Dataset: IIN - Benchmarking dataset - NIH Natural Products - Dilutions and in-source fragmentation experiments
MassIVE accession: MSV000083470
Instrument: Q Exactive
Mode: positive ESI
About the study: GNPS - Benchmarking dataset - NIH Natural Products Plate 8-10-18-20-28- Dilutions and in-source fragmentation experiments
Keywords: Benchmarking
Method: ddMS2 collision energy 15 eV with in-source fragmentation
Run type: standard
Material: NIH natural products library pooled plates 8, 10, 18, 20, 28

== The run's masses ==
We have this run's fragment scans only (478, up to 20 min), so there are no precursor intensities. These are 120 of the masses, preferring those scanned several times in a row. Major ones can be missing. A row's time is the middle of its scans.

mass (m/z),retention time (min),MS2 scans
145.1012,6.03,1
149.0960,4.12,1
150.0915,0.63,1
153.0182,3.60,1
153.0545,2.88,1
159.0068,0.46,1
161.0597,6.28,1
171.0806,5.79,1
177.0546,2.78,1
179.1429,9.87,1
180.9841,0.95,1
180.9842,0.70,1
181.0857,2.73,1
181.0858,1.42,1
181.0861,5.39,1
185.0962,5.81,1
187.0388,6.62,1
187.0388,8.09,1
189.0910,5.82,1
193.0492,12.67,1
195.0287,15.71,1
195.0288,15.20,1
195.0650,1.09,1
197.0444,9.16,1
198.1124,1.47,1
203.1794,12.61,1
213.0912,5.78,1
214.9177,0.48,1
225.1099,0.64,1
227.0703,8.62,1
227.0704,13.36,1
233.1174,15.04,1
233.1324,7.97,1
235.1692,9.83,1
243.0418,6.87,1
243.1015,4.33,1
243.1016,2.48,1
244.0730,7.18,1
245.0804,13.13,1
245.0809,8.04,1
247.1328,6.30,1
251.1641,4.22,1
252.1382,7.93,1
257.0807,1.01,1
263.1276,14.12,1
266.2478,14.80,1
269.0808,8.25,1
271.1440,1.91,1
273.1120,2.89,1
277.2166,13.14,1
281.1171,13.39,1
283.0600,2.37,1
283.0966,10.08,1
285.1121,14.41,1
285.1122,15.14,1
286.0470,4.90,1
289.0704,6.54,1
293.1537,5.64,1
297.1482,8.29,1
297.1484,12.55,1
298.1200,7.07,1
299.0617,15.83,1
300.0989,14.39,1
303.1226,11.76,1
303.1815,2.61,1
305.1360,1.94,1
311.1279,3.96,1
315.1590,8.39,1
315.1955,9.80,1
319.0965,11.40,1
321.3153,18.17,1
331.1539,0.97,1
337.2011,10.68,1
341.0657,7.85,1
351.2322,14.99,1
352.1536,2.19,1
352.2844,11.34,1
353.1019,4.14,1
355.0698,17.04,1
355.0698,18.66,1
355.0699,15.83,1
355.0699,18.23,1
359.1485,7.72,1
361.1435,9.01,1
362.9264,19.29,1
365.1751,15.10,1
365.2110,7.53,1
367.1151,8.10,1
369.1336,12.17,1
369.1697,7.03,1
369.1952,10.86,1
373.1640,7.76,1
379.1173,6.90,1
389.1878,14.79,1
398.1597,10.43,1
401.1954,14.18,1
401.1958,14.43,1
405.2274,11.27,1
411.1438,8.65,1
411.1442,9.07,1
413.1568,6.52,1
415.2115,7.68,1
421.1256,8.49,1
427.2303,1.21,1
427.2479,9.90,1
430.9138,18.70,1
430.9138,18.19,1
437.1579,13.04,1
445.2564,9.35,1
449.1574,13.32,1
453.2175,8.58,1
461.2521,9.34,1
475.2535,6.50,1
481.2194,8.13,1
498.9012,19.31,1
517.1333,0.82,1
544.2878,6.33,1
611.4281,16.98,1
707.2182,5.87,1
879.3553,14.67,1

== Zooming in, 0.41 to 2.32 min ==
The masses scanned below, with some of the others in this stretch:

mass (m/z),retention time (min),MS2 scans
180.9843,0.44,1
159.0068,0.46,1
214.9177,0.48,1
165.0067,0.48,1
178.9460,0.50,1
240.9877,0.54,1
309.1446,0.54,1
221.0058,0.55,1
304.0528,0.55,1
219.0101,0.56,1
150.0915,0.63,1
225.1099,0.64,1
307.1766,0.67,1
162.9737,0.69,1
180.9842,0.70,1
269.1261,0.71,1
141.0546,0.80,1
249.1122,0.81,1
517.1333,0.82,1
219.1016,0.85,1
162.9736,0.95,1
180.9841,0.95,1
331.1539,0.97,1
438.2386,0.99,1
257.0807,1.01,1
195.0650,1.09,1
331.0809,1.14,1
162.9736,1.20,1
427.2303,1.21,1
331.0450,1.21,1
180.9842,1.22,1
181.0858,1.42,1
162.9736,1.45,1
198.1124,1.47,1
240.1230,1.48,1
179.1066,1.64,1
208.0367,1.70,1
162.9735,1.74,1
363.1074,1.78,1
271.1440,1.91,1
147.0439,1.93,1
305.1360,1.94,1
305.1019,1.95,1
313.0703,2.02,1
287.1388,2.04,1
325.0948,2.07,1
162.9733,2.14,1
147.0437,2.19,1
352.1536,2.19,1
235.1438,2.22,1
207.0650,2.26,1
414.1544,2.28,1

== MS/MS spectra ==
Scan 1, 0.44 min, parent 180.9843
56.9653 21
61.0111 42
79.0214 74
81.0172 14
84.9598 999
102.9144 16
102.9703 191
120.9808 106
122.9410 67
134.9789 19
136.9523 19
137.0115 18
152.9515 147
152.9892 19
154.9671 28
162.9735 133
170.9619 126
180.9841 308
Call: Reads as inorganic or metal-containing ion. Estimated probability 0.80.

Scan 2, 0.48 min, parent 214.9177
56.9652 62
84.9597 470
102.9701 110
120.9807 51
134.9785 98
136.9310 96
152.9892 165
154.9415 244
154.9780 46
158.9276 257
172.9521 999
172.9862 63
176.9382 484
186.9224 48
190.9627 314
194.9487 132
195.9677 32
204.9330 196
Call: Reads as inorganic or metal-containing ion. Estimated probability 0.80.

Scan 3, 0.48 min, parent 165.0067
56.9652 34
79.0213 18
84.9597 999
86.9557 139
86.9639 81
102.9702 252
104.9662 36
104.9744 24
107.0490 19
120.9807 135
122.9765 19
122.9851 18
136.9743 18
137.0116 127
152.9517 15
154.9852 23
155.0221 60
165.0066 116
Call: Reads as inorganic or metal-containing ion. Estimated probability 0.80.

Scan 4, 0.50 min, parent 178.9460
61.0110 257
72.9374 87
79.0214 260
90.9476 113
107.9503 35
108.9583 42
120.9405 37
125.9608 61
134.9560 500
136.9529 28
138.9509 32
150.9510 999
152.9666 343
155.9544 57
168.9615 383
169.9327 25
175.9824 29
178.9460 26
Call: Reads as inorganic or metal-containing ion. Estimated probability 0.80.

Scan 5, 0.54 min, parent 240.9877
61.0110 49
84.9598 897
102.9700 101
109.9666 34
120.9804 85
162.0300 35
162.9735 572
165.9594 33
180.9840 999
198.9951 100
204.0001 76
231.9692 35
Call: Reads as inorganic or metal-containing ion. Estimated probability 0.80.

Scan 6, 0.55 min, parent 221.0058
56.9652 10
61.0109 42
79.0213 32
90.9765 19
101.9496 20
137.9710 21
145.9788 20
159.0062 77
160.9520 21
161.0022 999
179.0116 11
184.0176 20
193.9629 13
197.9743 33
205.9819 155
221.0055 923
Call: Tentative composition C8H6NaO6+. Another ion of the same compound would help confirm this.

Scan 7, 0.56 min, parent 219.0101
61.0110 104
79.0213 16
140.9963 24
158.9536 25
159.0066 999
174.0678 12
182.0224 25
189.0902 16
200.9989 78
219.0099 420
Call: Candidate ion formulas, none certain: C6H8ClN4OS+, score 0.77; C5H8N4O2PS+, score 0.13. If right, neutral C6H7ClN4OS, [M+H]+. Assuming C6H8ClN4OS+: peaks explained: 200.9989 C6H6ClN4S+, 159.0066 C4H4ClN4O+, 61.0110 C2H5S+. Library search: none.

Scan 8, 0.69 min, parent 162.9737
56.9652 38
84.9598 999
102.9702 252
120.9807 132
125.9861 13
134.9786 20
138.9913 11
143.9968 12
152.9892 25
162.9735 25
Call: Reads as inorganic or metal-containing ion. Estimated probability 0.80.

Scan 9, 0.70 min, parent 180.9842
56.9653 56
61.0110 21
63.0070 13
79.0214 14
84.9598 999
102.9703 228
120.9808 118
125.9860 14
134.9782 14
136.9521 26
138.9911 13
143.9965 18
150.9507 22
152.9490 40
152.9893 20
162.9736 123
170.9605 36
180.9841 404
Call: Reads as inorganic or metal-containing ion. Estimated probability 0.80.

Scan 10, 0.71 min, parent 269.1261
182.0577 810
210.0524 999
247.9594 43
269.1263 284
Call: C14H18N2NaO2+; most likely C14H18N2O2 as [M+Na]+. No structure assigned. Estimated probability 0.84.
Possible structures for C14H18N2O2 [M+Na]+ (probability): Quinterenol, CC(C)NCC(O)c1ccc(O)c2ncccc12, p=0.30; other, p=0.70
Peak assignments: 269.1263 precursor; 210.0524 C11H9NNaO2+ loss of C3H9N; 182.0577 C10H9NNaO+ loss of C4H9NO

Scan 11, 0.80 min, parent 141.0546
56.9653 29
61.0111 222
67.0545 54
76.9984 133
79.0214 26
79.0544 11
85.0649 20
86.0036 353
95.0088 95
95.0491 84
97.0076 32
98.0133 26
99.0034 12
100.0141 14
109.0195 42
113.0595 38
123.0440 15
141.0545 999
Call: C7H9O3+; most likely C7H8O3 as [M+H]+. No structure assigned.

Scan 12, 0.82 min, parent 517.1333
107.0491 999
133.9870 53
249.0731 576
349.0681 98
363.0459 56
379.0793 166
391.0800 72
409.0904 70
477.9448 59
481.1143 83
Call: Fragments with one fitting formula: 107.0491 C7H7O+. Candidate ion formulas, none certain: C19H26N4O11P+, score 0.44. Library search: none.

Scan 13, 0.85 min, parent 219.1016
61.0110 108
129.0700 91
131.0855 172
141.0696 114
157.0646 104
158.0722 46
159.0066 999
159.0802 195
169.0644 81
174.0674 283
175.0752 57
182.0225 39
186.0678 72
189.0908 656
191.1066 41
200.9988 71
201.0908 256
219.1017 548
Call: Tentative composition C13H15O3+. Estimated probability 0.89.
Possible structures for C13H16O4 [M+H-H2O]+ (probability): COc1cc(C2OCC3COCC32)ccc1O, p=0.11; COc1cc(C23COCC2COC3)ccc1O, p=0.06; other, p=0.83
Peak assignments: 219.1017 precursor; 201.0908 C13H13O2+ loss of H2O; 191.1066 C12H15O2+ loss of CO; 189.0908 C12H13O2+ loss of CH2O; 175.0752 C11H11O2+ loss of C2H4O; 174.0674 C11H10O2+•; 169.0644 C12H9O+; 159.0802 C11H11O+ loss of C2H4O2; 157.0646 C11H9O+ loss of C2H6O2; 141.0696 C11H9+ loss of C2H6O3; 131.0855 C10H11+ loss of C3H4O3; 129.0700 C10H9+ loss of C3H6O3

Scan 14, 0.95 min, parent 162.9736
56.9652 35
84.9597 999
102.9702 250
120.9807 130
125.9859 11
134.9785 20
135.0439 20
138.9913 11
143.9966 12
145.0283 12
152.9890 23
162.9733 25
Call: Reads as inorganic or metal-containing ion. Estimated probability 0.80.

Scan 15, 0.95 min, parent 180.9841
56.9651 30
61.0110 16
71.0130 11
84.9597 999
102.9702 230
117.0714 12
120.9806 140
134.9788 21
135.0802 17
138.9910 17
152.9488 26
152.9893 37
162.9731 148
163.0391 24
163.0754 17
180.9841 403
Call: Reads as inorganic or metal-containing ion. Estimated probability 0.80.

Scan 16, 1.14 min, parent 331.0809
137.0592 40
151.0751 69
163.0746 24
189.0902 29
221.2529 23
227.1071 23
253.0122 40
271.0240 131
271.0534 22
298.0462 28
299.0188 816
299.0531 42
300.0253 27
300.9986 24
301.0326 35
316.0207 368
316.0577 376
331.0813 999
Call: Tentative composition C17H15O7+. Another ion of the same compound would help confirm this.

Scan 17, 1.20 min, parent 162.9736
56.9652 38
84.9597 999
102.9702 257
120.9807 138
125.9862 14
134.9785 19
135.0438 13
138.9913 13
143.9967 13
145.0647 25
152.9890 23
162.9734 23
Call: Reads as inorganic or metal-containing ion. Estimated probability 0.80.

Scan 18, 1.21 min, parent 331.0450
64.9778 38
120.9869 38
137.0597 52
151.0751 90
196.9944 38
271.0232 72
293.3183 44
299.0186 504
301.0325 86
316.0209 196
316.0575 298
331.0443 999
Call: C16H11O8+; most likely C16H10O8 as [M+H]+. No structure assigned. Estimated probability 0.78.
Possible structures for C16H10O8 [M+H]+ (probability): 3,4'-Di-O-methylellagic acid, COc1cc2c(=O)oc3c(OC)c(O)cc4c(=O)oc(c1O)c2c34, p=0.08; COc1c(O)cc2c(=O)oc3c(OC)c(O)cc4c(=O)oc1c2c34, p=0.05; other, p=0.87
Peak assignments: 331.0443 precursor; 316.0209 C15H8O8+•

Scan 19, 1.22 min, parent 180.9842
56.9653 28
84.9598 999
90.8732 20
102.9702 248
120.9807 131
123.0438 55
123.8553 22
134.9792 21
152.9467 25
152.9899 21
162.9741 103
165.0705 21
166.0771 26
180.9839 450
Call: Reads as inorganic or metal-containing ion. Estimated probability 0.80.

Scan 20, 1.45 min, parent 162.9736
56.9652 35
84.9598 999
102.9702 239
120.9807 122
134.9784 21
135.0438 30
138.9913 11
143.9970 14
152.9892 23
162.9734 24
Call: Reads as inorganic or metal-containing ion. Estimated probability 0.80.

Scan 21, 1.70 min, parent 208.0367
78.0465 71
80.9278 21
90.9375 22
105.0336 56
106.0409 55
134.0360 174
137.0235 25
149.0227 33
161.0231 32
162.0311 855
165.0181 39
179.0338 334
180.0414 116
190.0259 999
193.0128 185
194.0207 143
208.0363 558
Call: Reads as metal adduct ion. Estimated probability 0.73.

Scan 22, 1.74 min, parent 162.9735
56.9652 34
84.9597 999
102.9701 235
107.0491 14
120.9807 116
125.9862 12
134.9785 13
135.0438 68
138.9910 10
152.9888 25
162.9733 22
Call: Reads as inorganic or metal-containing ion. Estimated probability 0.80.

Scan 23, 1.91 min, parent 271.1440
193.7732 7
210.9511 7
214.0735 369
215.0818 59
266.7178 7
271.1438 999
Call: Tentative composition C16H19N2O2+. Estimated probability 0.79.
Possible structures for C16H18N2O2 [M+H]+ (probability): Quinolactacin A, CCC(C)C1N=C(O)c2c1n(C)c1ccccc1c2=O, p=0.45; Quinocitrinine B, CCC(C)C1NC(=O)c2cc3ccc(=O)cc-3n(C)c21, p=0.23; Quinolactacin E, CC(C)CC1NC(=O)c2c1n(C)c1ccccc1c2=O, p=0.03; other, p=0.29
Peak assignments: 271.1438 precursor; 215.0818 C12H11N2O2+ loss of C4H8; 214.0735 C12H10N2O2+•

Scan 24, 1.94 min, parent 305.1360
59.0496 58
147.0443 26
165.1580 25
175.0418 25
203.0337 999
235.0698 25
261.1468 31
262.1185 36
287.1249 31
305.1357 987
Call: C15H22NaO5+; most likely C15H22O5 as [M+Na]+. No structure assigned.

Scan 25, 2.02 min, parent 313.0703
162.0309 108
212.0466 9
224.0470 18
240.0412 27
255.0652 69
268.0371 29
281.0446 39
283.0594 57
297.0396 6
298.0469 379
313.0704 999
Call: [M+H]+ of C17H12O6; best candidate, uncertain: Maxima isoflavone G, COc1cc2c(cc1-c1coc3cc(O)ccc3c1=O)OCO2. Estimated probability 0.70. Class: Isoflavonoids.
Possible structures for C17H12O6 [M+H]+ (probability): Maxima isoflavone G, COc1cc2c(cc1-c1coc3cc(O)ccc3c1=O)OCO2, p=0.70; other, p=0.30
Peak assignments: 313.0704 precursor; 298.0469 C16H10O6+•; 283.0594 C16H11O5+ loss of CH2O; 281.0446 C16H9O5+ loss of CH4O; 255.0652 C15H11O4+ loss of C2H2O2; 162.0309 C9H6O3+•

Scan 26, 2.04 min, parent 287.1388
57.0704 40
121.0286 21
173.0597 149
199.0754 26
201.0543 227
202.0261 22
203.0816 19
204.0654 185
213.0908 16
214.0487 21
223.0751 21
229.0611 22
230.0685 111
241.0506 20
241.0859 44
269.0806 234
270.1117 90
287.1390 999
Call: Composition C16H19N2O3+; not identified further. Estimated probability 0.95.
Peak assignments: 287.1390 precursor; 270.1117 C16H16NO3+ loss of NH3; 241.0859 C15H13O3+ loss of CH6N2; 230.0685 C12H10N2O3+•; 229.0611 C12H9N2O3+ loss of C4H10; 223.0751 C15H11O2+; 213.0908 C14H13O2+ loss of C2H6N2O; 204.0654 C11H10NO3+ loss of C5H9N; 203.0816 C11H11N2O2+ loss of C5H8O; 201.0543 C12H9O3+ loss of C4H10N2; 199.0754 C13H11O2+ loss of C3H8N2O; 173.0597 C11H9O2+ loss of C5H10N2O; 121.0286 C7H5O2+ loss of C9H14N2O; 57.0704 C4H9+

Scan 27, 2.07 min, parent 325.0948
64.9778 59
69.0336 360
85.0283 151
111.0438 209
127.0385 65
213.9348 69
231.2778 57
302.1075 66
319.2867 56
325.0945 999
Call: Tentative composition C16H18KN2O3+. Another ion of the same compound would help confirm this. Estimated probability 0.88.
Peak assignments: 325.0945 precursor; 127.0385 C6H7O3+ loss of C10H11KN2; 111.0438 C6H7O2+; 85.0283 C4H5O2+; 69.0336 C4H5O+

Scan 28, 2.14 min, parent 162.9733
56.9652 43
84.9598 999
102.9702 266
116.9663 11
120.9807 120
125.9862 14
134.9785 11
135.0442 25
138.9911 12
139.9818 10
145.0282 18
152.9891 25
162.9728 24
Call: Reads as inorganic or metal-containing ion. Estimated probability 0.80.

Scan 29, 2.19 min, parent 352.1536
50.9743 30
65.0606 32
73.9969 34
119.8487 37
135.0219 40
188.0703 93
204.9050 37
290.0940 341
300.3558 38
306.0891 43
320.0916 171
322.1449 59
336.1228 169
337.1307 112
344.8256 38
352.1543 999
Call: Composition C21H22NO4+; not identified further. A better scan would help confirm this. Estimated probability 0.96.
Possible structures for C21H23NO5 [M+H-H2O]+ (probability): Homochelidonine, COc1ccc2c(c1OC)CN(C)C1c3cc4c(cc3CC(O)C21)OCO4, p=0.05; COc1cc2c(cc1OC)C(=O)CCc1cc3c(cc1CN(C)C2)OCO3, p=0.05; COc1ccc2c(c1OC)COC1(C2)c2cc3c(cc2CCN1C)OCO3, p=0.05; Allocryptopine, COc1ccc2c(c1OC)CN(C)CCc1cc3c(cc1C(=O)C2)OCO3, p=0.03; other, p=0.82
Peak assignments: 352.1543 precursor; 337.1307 C20H19NO4+•; 336.1228 C20H18NO4+ loss of CH4; 306.0891 C19H14O4+•; 290.0940 C19H14O3+•; 188.0703 C11H10NO2+ loss of C10H12O2

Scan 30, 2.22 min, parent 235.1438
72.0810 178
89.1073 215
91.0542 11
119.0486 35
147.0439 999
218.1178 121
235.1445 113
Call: Likely Coumaroyl putrescin, NCCCCNC(=O)C=Cc1ccc(O)cc1 (C13H18N2O2, [M+H]+). Estimated probability 0.90. Class: Cinnamic acids and derivatives.
Possible structures for C13H18N2O2 [M+H]+ (probability): Coumaroyl putrescin, NCCCCNC(=O)C=Cc1ccc(O)cc1, p=0.90; other, p=0.10
Peak assignments: 235.1445 precursor; 218.1178 C13H16NO2+ loss of NH3; 147.0439 C9H7O2+ coumaroyl acylium; 89.1073 C4H13N2+ (piece *NCCCCN); 72.0810 C4H10N+ (piece *CCCCN)

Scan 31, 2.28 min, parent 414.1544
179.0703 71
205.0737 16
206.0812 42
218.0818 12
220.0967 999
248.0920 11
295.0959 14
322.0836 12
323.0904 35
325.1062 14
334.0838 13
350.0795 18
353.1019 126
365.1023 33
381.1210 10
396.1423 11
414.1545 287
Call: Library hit: Noscapine; C22H23NO7; [M+H]+; COc1ccc2c(c1OC)C(=O)OC2C1c2c(cc3c(c2OC)OCO3)CCN1C. Stereochemistry is not determined. (Alkaloids and derivatives > Phthalide isoquinolines).
Peak assignments: 414.1545 precursor; 365.1023 C21H17O6+; 353.1019 C20H17O6+ loss of C2H7NO; 325.1062 C19H17O5+ loss of C3H7NO2; 323.0904 C19H15O5+ loss of C3H9NO2; 295.0959 C18H15O4+ loss of C4H9NO3; 248.0920 C13H14NO4+ loss of C9H10O3; 220.0967 C12H14NO3+ (piece *C1c2c(cc3c(c2OC)OCO3)CCN1C); 218.0818 C12H12NO3+ loss of C10H12O4; 206.0812 C11H12NO3+; 179.0703 C10H11O3+

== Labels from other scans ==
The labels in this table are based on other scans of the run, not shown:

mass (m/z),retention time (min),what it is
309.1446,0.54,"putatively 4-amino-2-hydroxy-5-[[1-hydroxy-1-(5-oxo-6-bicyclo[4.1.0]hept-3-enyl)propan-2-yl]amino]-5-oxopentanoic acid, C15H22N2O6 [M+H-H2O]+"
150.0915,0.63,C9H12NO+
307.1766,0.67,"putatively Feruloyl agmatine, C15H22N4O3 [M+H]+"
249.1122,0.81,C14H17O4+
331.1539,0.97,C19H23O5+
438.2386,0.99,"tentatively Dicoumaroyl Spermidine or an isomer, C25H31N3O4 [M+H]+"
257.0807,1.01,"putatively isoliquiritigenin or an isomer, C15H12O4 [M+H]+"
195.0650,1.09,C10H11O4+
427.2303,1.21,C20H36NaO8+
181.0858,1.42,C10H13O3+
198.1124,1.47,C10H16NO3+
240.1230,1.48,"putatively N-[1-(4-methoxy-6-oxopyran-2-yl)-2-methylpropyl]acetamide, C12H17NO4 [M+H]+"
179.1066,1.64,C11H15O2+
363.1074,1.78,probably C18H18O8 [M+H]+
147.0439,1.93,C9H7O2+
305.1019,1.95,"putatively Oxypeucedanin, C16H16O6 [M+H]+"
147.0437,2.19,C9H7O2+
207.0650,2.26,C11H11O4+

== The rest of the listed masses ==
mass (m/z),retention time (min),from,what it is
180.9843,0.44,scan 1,probably an inorganic or metal-containing ion
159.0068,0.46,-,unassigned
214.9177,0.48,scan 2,probably an inorganic or metal-containing ion
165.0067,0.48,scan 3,probably an inorganic or metal-containing ion
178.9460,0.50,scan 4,probably an inorganic or metal-containing ion
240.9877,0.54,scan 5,probably an inorganic or metal-containing ion
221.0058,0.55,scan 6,tentatively C8H6NaO6+
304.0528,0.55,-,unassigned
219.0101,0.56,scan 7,unassigned
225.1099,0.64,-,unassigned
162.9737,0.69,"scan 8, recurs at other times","probably an inorganic or metal-containing ion (perhaps background, or a peak's tail)"
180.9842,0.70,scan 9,probably an inorganic or metal-containing ion
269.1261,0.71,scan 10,probably C14H18N2O2 [M+Na]+
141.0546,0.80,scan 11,probably C7H8O3 [M+H]+
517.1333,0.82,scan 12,unassigned
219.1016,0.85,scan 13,tentatively C13H15O3+
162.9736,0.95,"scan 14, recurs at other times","probably an inorganic or metal-containing ion (perhaps background, or a peak's tail)"
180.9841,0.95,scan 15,probably an inorganic or metal-containing ion
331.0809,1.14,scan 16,tentatively C17H15O7+
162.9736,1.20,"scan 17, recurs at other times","probably an inorganic or metal-containing ion (perhaps background, or a peak's tail)"
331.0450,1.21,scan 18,probably C16H10O8 [M+H]+
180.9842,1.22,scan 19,probably an inorganic or metal-containing ion
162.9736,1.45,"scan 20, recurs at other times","probably an inorganic or metal-containing ion (perhaps background, or a peak's tail)"
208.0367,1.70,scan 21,probably a metal adduct ion
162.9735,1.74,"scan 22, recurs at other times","probably an inorganic or metal-containing ion (perhaps background, or a peak's tail)"
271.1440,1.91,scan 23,tentatively C16H19N2O2+
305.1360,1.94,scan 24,probably C15H22O5 [M+Na]+
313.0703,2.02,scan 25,"tentatively Maxima isoflavone G, C17H12O6 [M+H]+"
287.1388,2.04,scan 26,C16H19N2O3+
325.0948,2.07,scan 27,tentatively C16H18KN2O3+
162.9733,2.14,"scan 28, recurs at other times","probably an inorganic or metal-containing ion (perhaps background, or a peak's tail)"
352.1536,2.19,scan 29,probably C21H22NO4+
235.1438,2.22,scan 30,"likely Coumaroyl putrescin, C13H18N2O2 [M+H]+"
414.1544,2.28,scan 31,"putatively Noscapine, C22H23NO7 [M+H]+"